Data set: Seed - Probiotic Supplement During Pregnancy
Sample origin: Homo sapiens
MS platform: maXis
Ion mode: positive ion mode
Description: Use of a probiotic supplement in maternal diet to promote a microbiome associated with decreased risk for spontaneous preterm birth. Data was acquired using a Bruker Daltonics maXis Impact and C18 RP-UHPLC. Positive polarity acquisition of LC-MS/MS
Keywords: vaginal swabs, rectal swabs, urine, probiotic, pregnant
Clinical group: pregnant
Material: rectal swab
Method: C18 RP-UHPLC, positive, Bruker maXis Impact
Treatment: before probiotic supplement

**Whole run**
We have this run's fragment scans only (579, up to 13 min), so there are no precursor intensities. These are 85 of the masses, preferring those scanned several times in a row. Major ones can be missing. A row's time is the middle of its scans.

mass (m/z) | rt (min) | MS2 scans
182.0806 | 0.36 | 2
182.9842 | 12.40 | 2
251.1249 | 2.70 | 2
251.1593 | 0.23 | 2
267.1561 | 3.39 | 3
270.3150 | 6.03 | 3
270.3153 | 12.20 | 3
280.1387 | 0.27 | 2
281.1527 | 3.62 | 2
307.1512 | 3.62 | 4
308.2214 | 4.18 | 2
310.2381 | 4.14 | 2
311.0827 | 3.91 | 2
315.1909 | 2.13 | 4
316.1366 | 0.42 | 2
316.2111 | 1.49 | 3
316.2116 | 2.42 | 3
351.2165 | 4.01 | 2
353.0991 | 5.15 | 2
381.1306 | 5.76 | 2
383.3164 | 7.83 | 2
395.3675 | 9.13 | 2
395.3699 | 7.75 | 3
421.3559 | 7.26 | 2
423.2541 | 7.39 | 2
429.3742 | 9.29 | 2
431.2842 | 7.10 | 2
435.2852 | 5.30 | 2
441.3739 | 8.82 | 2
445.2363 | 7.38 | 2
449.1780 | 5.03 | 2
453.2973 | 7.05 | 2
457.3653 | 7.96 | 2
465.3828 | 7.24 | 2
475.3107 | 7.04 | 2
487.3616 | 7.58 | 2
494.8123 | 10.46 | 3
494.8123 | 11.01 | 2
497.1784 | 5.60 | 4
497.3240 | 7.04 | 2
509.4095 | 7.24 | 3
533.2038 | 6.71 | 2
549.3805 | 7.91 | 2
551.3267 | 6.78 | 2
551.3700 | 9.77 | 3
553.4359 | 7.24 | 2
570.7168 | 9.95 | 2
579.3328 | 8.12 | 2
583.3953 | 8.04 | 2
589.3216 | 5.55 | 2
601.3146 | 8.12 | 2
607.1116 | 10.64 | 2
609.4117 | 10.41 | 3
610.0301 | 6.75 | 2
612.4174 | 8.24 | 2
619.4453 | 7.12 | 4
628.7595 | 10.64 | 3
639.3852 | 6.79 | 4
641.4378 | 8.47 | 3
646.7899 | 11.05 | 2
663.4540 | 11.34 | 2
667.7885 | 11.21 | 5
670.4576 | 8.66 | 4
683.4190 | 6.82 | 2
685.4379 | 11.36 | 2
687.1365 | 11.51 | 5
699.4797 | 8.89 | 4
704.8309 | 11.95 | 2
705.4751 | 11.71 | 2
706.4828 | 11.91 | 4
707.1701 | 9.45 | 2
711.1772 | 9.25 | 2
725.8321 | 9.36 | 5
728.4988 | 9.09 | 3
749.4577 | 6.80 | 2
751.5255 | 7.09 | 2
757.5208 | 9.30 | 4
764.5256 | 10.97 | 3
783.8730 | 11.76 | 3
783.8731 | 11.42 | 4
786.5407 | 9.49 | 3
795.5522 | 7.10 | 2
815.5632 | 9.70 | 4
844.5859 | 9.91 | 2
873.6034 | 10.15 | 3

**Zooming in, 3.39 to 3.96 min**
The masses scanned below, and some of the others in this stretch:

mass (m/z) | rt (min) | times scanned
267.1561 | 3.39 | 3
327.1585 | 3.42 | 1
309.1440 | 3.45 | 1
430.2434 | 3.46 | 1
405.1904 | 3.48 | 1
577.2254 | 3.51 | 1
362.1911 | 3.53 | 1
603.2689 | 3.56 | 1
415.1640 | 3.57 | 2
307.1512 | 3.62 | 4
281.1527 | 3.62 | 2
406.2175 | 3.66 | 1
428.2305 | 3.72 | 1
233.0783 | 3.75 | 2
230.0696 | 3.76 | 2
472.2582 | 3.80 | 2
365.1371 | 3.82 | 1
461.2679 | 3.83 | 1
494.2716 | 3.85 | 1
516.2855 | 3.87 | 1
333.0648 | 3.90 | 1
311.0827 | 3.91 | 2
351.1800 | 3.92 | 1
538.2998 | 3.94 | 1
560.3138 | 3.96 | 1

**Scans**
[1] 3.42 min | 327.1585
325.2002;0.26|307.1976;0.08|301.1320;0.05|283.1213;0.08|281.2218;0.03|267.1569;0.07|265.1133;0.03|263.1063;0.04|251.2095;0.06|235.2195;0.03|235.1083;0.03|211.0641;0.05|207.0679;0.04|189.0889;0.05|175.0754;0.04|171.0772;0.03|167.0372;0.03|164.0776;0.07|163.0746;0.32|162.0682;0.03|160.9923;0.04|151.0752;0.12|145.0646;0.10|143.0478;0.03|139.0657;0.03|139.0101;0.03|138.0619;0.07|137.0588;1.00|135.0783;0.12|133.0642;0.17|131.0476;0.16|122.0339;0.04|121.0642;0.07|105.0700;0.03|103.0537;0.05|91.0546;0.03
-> Ion formula C20H23O4+; adduct and structure open.
Peak assignments: 103.0537: C8H7+; 121.0642: C8H9O+; 131.0476: C9H7O+; 133.0642: C9H9O+; 135.0783: C9H11O+; 137.0588: C8H9O2+; 145.0646: C10H9O+; 151.0752: C9H11O2+; 163.0746: C10H11O2+; 175.0754: C11H11O2+; 189.0889: C12H13O2+

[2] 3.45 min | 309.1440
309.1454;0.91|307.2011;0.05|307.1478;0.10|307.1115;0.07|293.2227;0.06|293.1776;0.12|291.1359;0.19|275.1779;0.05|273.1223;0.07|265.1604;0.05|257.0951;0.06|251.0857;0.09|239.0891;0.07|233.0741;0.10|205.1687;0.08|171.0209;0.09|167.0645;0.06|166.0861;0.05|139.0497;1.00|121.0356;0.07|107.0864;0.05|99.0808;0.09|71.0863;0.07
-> Likely formula C15H20N2O5 ([M+H]+, ion C15H21N2O5+). A better scan would help confirm this.
Peak assignments: 71.0863: C5H11+; 99.0808: C6H11O+; 107.0864: C8H11+; 139.0497: C6H7N2O2+; 166.0861: C9H12NO2+; 167.0645: C4H11N2O5+; 239.0891: C12H15O5+ (loss of C3H6N2); 273.1223: C15H17N2O3+ (loss of 2 H2O); 291.1359: C15H19N2O4+ (loss of H2O); 309.1454: precursor

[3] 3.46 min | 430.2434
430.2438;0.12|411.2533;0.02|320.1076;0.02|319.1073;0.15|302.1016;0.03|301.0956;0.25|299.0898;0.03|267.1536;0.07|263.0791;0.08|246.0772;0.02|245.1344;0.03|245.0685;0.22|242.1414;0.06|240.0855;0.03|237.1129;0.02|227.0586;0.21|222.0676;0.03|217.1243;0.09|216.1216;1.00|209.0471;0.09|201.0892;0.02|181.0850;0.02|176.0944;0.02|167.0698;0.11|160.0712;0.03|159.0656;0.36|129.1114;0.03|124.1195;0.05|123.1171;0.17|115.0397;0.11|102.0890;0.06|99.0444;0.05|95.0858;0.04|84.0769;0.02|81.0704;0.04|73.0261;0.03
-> Tentatively COC(=O)CCC(=O)OCCN1C(C)(C)CC(OC(=O)CCC(=O)OC)CC1(C)C or a related isomer (C21H35NO8, [M+H]+).
Chance of each structure for C21H35NO8 [M+H]+: COC(=O)CCC(=O)OCCN1C(C)(C)CC(OC(=O)CCC(=O)OC)CC1(C)C (0.34); CC1(C)CC(OC(=O)CCCC(=O)O)CC(C)(C)N1CCOC(=O)CCCC(=O)O (in silico) (0.07); not listed (0.59)
Peak assignments: 99.0444: C5H7O2+; 102.0890: C5H12NO+; 115.0397: C5H7O3+; 123.1171: C9H15+; 159.0656: C7H11O4+; 167.0698: C9H11O3+; 216.1216: C10H18NO4+; 430.2438: precursor

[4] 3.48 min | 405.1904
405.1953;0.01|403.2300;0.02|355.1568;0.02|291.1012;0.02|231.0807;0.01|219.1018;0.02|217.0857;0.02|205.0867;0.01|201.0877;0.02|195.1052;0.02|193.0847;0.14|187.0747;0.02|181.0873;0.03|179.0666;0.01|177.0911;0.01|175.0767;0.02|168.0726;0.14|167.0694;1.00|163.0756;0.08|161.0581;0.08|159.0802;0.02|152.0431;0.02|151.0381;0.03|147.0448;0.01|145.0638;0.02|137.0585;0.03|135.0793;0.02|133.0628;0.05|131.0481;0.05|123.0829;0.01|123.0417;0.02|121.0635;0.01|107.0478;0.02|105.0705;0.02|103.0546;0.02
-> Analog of Hexahydrocurcumin (COc1cc(CCC(=O)CC(O)CCc2ccc(O)c(OC)c2)ccc1O); mass difference +30.0106, +CH2O. Likely C22H28O7, observed as [M+H]+. The scaffold is a hypothesis.
Peak assignments: 131.0481: C9H7O+; 137.0585: C8H9O2+; 145.0638: C10H9O+; 161.0581: C10H9O2+; 163.0756: C10H11O2+; 167.0694: C9H11O3+; 177.0911: C11H13O2+; 193.0847: C11H13O3+

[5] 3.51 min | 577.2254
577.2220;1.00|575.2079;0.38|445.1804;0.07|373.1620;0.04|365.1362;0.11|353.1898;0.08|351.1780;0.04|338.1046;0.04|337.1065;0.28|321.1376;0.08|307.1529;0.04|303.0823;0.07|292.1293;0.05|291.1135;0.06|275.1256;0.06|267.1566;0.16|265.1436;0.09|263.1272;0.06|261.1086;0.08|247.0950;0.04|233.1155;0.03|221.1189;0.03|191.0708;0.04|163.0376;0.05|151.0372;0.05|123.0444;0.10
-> Neutral losses: C5H8O4 to 445.1804. Tentative formulas, best first: C36H33O7+ 0.19. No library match.

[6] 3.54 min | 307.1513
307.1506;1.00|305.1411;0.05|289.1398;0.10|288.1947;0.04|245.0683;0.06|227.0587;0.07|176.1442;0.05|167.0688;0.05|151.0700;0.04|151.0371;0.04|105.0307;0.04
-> Ion formula C15H24NaO5+; adduct and structure open. A better scan would help confirm this.

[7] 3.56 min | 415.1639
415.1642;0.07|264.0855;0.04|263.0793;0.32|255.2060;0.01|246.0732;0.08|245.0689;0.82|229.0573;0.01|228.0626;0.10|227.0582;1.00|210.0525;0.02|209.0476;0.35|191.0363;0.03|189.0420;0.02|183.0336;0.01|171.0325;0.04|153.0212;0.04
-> Reads as calcium adduct ion (CaC18H31O8+). A better scan would help confirm this.

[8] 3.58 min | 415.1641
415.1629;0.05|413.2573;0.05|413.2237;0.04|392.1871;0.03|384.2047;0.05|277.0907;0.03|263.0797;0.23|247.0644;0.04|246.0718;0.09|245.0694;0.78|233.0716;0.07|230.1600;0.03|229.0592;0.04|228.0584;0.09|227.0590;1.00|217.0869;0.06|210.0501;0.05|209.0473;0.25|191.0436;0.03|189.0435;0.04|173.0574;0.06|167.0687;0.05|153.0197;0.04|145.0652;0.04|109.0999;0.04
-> Reads as calcium adduct ion (CaC18H31O8+). A better scan would help confirm this.

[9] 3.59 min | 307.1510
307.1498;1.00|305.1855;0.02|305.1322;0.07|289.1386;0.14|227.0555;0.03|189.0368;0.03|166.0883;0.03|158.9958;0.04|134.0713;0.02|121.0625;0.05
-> Best ion formula, uncertain: C15H24NaO5+. A better scan would help confirm this.

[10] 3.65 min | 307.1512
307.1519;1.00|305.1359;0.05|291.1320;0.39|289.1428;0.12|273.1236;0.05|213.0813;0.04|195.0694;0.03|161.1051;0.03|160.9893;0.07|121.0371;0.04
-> Best ion formula, uncertain: C15H24NaO5+. A better scan would help confirm this.

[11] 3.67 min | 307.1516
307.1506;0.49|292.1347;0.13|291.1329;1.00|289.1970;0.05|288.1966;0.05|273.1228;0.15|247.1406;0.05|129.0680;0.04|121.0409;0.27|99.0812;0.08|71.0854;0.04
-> Best ion formula, uncertain: C15H24NaO5+. A better scan would help confirm this. Much of the strong signal is not assigned to this ion.

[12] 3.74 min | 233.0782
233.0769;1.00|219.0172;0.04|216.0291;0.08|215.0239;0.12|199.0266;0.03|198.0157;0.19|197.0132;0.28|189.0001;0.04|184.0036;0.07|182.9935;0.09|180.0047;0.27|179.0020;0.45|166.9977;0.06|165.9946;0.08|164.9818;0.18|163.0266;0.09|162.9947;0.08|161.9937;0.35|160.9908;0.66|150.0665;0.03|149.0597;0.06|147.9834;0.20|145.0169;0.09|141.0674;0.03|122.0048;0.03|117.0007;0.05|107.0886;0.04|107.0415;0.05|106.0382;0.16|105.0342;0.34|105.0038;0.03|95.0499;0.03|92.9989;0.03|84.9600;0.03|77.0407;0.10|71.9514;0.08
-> Ion formula C11H14NaO4+; adduct and structure open. Much of the strong signal is not assigned to this ion.

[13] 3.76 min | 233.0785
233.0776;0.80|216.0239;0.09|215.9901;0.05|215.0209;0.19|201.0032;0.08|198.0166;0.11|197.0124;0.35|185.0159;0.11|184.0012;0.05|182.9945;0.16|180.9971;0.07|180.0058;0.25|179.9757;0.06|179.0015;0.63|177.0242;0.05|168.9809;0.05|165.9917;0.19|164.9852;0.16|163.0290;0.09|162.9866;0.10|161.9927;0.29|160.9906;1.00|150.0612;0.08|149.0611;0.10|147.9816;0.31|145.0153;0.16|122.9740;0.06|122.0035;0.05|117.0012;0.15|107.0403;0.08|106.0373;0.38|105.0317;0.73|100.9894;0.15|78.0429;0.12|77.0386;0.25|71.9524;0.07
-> Ion formula C11H14NaO4+; adduct and structure open. Much of the strong signal is not assigned to this ion.

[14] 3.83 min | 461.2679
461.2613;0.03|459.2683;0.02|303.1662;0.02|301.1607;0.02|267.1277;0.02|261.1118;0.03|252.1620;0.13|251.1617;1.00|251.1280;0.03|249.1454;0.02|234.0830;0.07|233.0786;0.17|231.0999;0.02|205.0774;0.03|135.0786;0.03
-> Tentative formulas, best first: C22H41N2O6S+ 0.08. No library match.

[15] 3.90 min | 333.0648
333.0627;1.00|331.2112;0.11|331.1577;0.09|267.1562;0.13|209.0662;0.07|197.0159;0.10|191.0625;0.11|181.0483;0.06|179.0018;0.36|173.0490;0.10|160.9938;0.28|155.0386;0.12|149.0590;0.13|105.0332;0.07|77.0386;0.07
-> [M+Na]+ of C12H14N4O4S, probably Sulfadimethoxine, COc1cc(NS(=O)(=O)c2ccc(N)cc2)nc(OC)n1. This ion alone may not settle the call.
Peak assignments: 77.0386: C6H5+ phenyl; 105.0332: C7H5O+; 149.0590: C9H9O2+; 155.0386: C5H7N4S+; 173.0490: C5H9N4OS+; 333.0627: precursor

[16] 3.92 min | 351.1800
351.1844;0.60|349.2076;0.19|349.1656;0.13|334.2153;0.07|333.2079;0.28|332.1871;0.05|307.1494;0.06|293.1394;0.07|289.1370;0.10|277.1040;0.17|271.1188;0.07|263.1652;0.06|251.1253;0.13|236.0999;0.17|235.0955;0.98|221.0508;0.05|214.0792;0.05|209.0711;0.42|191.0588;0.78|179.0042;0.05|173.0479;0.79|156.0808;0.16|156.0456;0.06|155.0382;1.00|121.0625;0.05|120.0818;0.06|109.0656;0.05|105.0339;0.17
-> Best ion formula, uncertain: C17H28NaO6+. A better scan would help confirm this.

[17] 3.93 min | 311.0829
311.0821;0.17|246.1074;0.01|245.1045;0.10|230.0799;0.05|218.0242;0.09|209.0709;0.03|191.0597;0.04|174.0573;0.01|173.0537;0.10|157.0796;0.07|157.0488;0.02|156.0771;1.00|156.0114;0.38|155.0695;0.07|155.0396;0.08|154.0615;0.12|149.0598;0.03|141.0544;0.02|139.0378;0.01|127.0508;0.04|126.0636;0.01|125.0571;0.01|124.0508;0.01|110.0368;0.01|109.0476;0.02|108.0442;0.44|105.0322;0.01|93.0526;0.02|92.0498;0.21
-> Appears at about the same time as scan 15, and the two masses fit one molecule, C12H14N4O4S, as [M+Na]+ there and [M+H]+ here. [M+H]+ of C12H14N4O4S, probably Sulfadimethoxine, COc1cc(NS(=O)(=O)c2ccc(N)cc2)nc(OC)n1. Class: Benzene and substituted derivatives.
Chance of each structure for C12H14N4O4S [M+H]+: Sulfadimethoxine, COc1cc(NS(=O)(=O)c2ccc(N)cc2)nc(OC)n1 (0.78); sulphamoprine, COc1cc(OC)nc(NS(=O)(=O)c2ccc(N)cc2)n1 (0.09); Sulfadoxine, COc1ncnc(NS(=O)(=O)c2ccc(N)cc2)c1OC (0.05); not listed (0.08)
Peak assignments: 92.0498: C6H6N+ (piece *c1ccc(N)cc1); 108.0442: C6H6NO+; 127.0508: C5H7N2O2+; 154.0615: C6H8N3O2+ (piece *Nc1cc(OC)nc(OC)n1); 155.0695: C8H11O3+; 156.0114: C6H6NO2S+ (piece *S(=O)(=O)c1ccc(N)cc1); 156.0771: C6H10N3O2+ (piece *Nc1cc(OC)nc(OC)n1); 173.0537: C6H9N2O4+; 245.1045: C12H13N4O2+ (loss of H2O2S); 311.0821: precursor

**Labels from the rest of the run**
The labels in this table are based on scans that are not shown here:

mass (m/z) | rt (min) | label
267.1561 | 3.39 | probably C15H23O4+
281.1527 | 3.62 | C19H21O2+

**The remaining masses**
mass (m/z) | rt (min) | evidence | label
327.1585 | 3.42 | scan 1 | C20H23O4+
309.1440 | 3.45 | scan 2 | probably C15H20N2O5 [M+H]+
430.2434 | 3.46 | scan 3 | tentatively COC(=O)CCC(=O)OCCN1C(C)(C)CC(OC(=O)CCC(=O)OC)CC1(C)C or an isomer, C21H35NO8 [M+H]+, usually a lab contaminant
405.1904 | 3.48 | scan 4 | probably C22H28O7 [M+H]+
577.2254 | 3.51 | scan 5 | unlabelled
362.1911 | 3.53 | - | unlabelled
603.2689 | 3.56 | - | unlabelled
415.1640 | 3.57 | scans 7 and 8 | probably a calcium adduct ion
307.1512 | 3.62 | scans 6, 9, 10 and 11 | probably C15H24NaO5+
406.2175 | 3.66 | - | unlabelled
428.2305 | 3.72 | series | probably a PEG-type polymer or detergent, in a series with steps of C2H4O
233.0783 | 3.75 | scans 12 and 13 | probably C11H14NaO4+ (the spectrum may be mixed)
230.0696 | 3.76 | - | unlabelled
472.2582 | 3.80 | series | probably a PEG-type polymer or detergent, in a series with steps of C2H4O
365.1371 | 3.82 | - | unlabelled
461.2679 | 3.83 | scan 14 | unlabelled
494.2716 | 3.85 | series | probably a PEG-type polymer or detergent, in a series with steps of C2H4O
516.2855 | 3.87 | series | probably a PEG-type polymer or detergent, in a series with steps of C2H4O
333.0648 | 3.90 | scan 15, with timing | probably [M+Na]+ of the molecule that gives 311.0827 (likely Sulfadimethoxine), often an added standard
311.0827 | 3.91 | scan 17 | likely Sulfadimethoxine, C12H14N4O4S [M+H]+, often an added standard
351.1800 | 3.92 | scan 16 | tentatively C17H28NaO6+
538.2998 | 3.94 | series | probably a PEG-type polymer or detergent, in a series with steps of C2H4O
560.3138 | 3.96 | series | probably a PEG-type polymer or detergent, in a series with steps of C2H4O

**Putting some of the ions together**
- At 3.91 min, 2 masses probably come from one molecule, likely Sulfadimethoxine (C12H14N4O4S), often an added standard: 311.0827 [M+H]+ and 333.0648 [M+Na]+.